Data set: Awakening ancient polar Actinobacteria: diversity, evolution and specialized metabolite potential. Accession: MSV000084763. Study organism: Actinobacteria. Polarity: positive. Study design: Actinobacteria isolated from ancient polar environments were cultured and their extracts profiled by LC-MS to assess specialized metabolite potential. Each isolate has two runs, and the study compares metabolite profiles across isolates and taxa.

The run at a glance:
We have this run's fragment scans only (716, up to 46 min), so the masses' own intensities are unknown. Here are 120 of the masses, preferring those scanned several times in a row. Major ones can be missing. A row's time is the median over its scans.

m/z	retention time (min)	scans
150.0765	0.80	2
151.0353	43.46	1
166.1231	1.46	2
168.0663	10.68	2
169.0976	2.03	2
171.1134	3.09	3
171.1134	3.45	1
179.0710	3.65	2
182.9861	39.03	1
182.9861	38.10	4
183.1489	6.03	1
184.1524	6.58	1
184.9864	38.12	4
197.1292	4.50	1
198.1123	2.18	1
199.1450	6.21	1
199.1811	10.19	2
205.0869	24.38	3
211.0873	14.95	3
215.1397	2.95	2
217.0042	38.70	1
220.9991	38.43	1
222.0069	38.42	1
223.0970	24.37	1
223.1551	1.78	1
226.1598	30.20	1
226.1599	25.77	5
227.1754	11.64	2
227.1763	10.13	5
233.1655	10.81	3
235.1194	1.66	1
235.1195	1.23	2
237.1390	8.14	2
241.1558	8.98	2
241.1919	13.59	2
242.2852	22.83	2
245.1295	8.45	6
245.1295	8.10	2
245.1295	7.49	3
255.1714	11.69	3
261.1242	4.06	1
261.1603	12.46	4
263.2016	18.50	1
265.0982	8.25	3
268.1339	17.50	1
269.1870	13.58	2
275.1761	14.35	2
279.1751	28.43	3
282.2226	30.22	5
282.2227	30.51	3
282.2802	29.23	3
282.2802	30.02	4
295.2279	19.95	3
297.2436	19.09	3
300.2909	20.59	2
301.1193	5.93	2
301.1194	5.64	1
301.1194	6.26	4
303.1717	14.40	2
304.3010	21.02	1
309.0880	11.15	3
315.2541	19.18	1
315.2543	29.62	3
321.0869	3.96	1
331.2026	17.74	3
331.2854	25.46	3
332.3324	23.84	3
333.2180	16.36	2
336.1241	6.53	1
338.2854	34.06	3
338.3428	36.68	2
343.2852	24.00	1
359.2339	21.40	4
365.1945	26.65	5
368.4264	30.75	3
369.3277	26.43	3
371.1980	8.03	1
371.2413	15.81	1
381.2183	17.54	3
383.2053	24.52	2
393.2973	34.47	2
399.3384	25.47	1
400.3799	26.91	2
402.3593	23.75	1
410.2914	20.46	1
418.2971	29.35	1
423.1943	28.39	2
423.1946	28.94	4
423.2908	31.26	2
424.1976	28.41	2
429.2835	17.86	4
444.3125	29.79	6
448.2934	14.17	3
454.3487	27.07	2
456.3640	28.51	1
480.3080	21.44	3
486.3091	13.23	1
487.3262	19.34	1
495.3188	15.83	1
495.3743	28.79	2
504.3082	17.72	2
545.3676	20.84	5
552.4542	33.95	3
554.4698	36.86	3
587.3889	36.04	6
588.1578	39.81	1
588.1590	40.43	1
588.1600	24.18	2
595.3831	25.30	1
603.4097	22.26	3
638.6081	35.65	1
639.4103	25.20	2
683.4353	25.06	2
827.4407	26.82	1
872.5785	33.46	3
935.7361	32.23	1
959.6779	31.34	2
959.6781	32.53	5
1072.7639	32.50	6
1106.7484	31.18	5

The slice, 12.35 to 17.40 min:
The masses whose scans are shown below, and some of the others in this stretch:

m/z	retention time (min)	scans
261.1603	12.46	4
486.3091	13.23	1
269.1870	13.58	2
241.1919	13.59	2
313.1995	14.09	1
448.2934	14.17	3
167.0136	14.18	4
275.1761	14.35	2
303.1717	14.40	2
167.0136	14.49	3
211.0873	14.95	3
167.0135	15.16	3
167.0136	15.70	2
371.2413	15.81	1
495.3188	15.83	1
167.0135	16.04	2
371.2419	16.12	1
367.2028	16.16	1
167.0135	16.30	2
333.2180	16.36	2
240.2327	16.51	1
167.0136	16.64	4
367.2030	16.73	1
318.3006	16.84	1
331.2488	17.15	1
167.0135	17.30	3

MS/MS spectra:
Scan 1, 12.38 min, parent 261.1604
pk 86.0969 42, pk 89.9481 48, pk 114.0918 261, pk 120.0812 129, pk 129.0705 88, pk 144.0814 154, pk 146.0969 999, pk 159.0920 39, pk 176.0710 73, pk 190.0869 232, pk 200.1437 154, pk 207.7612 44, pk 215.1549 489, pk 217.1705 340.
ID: Level 4: C15H21N2O2+.
Annotated peaks:
- 217.1705 = C14H21N2+ (loss of CO2)
- 215.1549 = C14H19N2+ (loss of CH2O2)
- 200.1437 = C14H18N+ (loss of CH3NO2)
- 190.0869 = C11H12NO2+ (loss of C4H9N)
- 176.0710 = C10H10NO2+ (loss of C5H11N)
- 146.0969 = C10H12N+ (loss of C5H9NO2)
- 144.0814 = C10H10N+ (loss of C5H11NO2)
- 129.0705 = C10H9+ (loss of C5H12N2O2)
- 120.0812 = C8H10N+ (loss of C7H11NO2)
- 114.0918 = C6H12NO+ (loss of C9H9NO)
- 86.0969 = C5H12N+ (loss of C10H9NO2)

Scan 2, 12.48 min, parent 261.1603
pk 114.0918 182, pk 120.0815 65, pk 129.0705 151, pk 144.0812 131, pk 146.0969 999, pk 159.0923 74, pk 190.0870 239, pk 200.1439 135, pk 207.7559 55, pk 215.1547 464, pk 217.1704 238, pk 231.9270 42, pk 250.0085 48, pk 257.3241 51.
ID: Level 4: C15H20N2O2 | [M+H]+.
Annotated peaks:
- 217.1704 = C14H21N2+ (loss of CO2)
- 215.1547 = C14H19N2+ (loss of CH2O2)
- 200.1439 = C14H18N+ (loss of CH3NO2)
- 190.0870 = C11H12NO2+ (loss of C4H9N)
- 159.0923 = C10H11N2+ (loss of C5H10O2)
- 146.0969 = C10H12N+ (loss of C5H9NO2)
- 144.0812 = C10H10N+ (loss of C5H11NO2)
- 129.0705 = C10H9+ (loss of C5H12N2O2)
- 120.0815 = C8H10N+ (loss of C7H11NO2)
- 114.0918 = C6H12NO+ (loss of C9H9NO)

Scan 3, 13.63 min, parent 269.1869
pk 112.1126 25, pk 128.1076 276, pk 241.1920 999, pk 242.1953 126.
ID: Ion formula probably C14H25N2O3+.
Annotated peaks:
- 241.1920 = C13H25N2O2+ (loss of CO)
- 128.1076 = C7H14NO+ (loss of C7H11NO2)

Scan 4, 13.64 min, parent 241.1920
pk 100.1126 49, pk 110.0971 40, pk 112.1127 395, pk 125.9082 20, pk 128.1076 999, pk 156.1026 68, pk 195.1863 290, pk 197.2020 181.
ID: The ion is best explained as C13H25N2O2+.
Annotated peaks:
- 197.2020 = C12H25N2+ (loss of CO2)
- 195.1863 = C12H23N2+ (loss of CH2O2)
- 156.1026 = C8H14NO2+ (loss of C5H11N)
- 128.1076 = C7H14NO+ (loss of C6H11NO)
- 112.1127 = C7H14N+ (loss of C6H11NO2)
- 100.1126 = C6H14N+ (loss of C7H11NO2)

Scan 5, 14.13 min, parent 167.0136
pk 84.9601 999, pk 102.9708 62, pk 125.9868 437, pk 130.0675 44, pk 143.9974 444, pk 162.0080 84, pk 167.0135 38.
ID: Likely inorganic or metal-containing ion.

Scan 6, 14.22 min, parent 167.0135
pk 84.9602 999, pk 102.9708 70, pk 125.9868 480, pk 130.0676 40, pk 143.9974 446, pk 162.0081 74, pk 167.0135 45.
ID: Likely inorganic or metal-containing ion.

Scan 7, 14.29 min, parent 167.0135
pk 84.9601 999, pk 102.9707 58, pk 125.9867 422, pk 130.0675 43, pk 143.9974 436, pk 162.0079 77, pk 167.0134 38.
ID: Likely inorganic or metal-containing ion.

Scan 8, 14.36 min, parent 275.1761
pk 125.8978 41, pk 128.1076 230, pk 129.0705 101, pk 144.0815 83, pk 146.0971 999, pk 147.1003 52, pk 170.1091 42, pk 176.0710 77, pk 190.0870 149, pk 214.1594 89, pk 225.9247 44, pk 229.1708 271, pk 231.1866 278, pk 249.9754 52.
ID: Ion formula probably C16H23N2O2+. Another ion of the same compound would help confirm this.
Annotated peaks:
- 231.1866 = C15H23N2+ (loss of CO2)
- 229.1708 = C15H21N2+ (loss of CH2O2)
- 214.1594 = C15H20N+ (loss of CH3NO2)
- 190.0870 = C11H12NO2+ (loss of C5H11N)
- 176.0710 = C10H10NO2+ (loss of C6H13N)
- 146.0971 = C10H12N+ (loss of C6H11NO2)
- 144.0815 = C10H10N+ (loss of C6H13NO2)
- 129.0705 = C10H9+ (loss of C6H14N2O2)
- 128.1076 = C7H14NO+ (loss of C9H9NO)

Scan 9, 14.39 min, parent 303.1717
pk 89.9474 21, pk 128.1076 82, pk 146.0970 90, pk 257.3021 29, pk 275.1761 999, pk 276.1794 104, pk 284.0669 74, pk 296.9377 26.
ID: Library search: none. Formula candidates: C17H23N2O3+ 0.55. Top candidate: [M+H]+ of C17H22N2O3. Under C17H23N2O3+: assigned ions: 275.1761 C16H23N2O2+, 146.0970 C10H12N+, 128.1076 C7H14NO+. Precursor loses CO to 275.1761.

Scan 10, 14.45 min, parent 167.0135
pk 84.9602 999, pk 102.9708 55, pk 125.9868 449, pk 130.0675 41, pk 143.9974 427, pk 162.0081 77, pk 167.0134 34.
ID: Likely inorganic or metal-containing ion.

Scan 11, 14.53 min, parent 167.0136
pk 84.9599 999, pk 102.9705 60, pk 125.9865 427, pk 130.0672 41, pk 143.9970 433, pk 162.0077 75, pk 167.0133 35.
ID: Likely inorganic or metal-containing ion.

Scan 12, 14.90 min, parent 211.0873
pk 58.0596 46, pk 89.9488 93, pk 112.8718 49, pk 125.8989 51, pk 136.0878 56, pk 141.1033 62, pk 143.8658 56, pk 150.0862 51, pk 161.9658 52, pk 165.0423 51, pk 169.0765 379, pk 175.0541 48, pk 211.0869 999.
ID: Ion formula probably C13H11N2O+.

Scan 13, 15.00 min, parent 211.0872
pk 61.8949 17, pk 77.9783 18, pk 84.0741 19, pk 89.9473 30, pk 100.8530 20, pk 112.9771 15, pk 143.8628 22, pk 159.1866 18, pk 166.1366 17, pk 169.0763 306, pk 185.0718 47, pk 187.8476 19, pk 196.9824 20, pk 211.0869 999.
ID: C13H11N2O+; most likely C13H10N2O as [M+H]+. No structure assigned.
Annotated peaks:
- 211.0869 = precursor
- 185.0718 = C11H9N2O+ (loss of C2H2)
- 169.0763 = C11H9N2+ (loss of C2H2O)
Chance of each structure for C13H10N2O [M+H]+:
- 1-acetyl beta carboline, CC(=O)c1nccc2c1[nH]c1ccccc12, p=0.42
- 1-(9H-pyrido[3,4-b]indol-3-yl)ethanone, CC(=O)c1cc2c(cn1)[nH]c1ccccc12, p=0.03
- not listed, p=0.55

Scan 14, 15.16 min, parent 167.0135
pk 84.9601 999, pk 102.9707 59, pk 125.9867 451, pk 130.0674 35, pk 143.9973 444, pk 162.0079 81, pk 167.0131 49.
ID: Likely inorganic or metal-containing ion.

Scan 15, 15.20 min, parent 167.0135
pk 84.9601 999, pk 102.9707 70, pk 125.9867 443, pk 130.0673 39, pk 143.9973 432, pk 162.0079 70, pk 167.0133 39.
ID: Likely inorganic or metal-containing ion.

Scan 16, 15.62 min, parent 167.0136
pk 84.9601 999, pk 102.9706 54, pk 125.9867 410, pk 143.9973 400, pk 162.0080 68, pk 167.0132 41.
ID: Likely inorganic or metal-containing ion.

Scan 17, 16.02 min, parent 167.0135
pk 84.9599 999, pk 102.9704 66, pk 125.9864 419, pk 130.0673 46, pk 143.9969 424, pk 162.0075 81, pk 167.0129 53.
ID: Likely inorganic or metal-containing ion.

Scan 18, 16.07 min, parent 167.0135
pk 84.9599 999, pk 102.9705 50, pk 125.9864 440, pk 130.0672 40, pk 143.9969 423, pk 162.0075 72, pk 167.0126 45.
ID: Likely inorganic or metal-containing ion.

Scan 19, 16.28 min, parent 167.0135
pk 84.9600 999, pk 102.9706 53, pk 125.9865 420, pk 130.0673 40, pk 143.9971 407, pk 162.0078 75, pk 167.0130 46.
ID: Likely inorganic or metal-containing ion.

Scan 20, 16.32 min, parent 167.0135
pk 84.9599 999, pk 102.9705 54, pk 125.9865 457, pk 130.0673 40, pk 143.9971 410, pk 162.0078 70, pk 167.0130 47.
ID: Likely inorganic or metal-containing ion.

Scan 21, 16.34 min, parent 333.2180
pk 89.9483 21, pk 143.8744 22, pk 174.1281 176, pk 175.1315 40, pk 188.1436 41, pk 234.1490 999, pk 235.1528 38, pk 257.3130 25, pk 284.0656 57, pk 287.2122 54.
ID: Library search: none. Formula candidates: C19H29N2O3+ 0.77. Top candidate: [M+H]+ of C19H28N2O3. Under C19H29N2O3+: fragment formulas: 287.2122 C18H27N2O+, 234.1490 C14H20NO2+, 188.1436 C13H18N+, 174.1281 C12H16N+.

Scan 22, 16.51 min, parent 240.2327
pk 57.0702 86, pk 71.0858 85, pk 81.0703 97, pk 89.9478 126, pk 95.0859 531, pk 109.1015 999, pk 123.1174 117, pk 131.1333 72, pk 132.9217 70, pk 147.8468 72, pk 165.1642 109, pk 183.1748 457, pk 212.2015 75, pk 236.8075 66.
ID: Ion formula probably C15H30NO+.
Annotated peaks:
- 212.2015 = C13H26NO+ (loss of C2H4)
- 183.1748 = C12H23O+ (loss of C3H7N)
- 165.1642 = C12H21+ (loss of C3H9NO)
- 123.1174 = C9H15+ (loss of C6H15NO)
- 109.1015 = C8H13+ (loss of C7H17NO)
- 95.0859 = C7H11+ (loss of C8H19NO)
- 81.0703 = C6H9+ (loss of C9H21NO)
- 71.0858 = C5H11+ (loss of C10H19NO)
- 57.0702 = C4H9+ (loss of C11H21NO)

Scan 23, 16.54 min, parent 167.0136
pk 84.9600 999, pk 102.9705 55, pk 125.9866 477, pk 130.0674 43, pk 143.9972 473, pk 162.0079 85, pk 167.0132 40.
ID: Likely inorganic or metal-containing ion.

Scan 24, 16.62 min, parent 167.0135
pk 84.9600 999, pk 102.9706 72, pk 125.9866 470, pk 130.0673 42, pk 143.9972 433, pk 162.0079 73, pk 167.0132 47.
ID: Likely inorganic or metal-containing ion.

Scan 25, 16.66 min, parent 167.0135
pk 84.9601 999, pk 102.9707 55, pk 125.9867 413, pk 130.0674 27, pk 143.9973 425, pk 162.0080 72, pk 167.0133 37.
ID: Likely inorganic or metal-containing ion.

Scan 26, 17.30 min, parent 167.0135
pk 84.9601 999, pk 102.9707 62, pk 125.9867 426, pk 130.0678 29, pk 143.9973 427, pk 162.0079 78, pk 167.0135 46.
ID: Likely inorganic or metal-containing ion.

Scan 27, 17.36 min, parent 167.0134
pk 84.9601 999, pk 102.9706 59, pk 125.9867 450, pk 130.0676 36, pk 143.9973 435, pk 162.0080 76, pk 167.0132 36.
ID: Likely inorganic or metal-containing ion.

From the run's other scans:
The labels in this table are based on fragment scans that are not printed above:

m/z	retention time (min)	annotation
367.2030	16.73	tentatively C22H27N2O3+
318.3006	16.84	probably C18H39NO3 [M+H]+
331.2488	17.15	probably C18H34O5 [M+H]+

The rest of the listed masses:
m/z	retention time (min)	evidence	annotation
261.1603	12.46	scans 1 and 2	probably C15H20N2O2 [M+H]+
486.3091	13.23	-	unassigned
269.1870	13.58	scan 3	tentatively C14H25N2O3+
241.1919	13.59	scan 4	C13H25N2O2+
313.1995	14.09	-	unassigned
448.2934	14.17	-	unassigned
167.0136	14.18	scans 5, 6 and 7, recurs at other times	probably an inorganic or metal-containing ion (perhaps background, or a peak's tail)
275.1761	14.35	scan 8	tentatively C16H23N2O2+
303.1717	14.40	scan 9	unassigned
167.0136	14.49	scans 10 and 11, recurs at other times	probably an inorganic or metal-containing ion (perhaps background, or a peak's tail)
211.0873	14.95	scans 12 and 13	probably C13H10N2O [M+H]+
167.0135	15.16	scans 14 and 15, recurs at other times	probably an inorganic or metal-containing ion (perhaps background, or a peak's tail)
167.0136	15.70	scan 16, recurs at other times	probably an inorganic or metal-containing ion (perhaps background, or a peak's tail)
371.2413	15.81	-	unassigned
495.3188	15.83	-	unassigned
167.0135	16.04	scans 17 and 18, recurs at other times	probably an inorganic or metal-containing ion (perhaps background, or a peak's tail)
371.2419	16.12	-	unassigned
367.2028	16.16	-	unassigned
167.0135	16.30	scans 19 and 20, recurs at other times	probably an inorganic or metal-containing ion (perhaps background, or a peak's tail)
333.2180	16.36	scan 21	unassigned
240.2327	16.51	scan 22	tentatively C15H30NO+
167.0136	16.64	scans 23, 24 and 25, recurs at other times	probably an inorganic or metal-containing ion (perhaps background, or a peak's tail)
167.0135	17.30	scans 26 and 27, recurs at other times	probably an inorganic or metal-containing ion (perhaps background, or a peak's tail)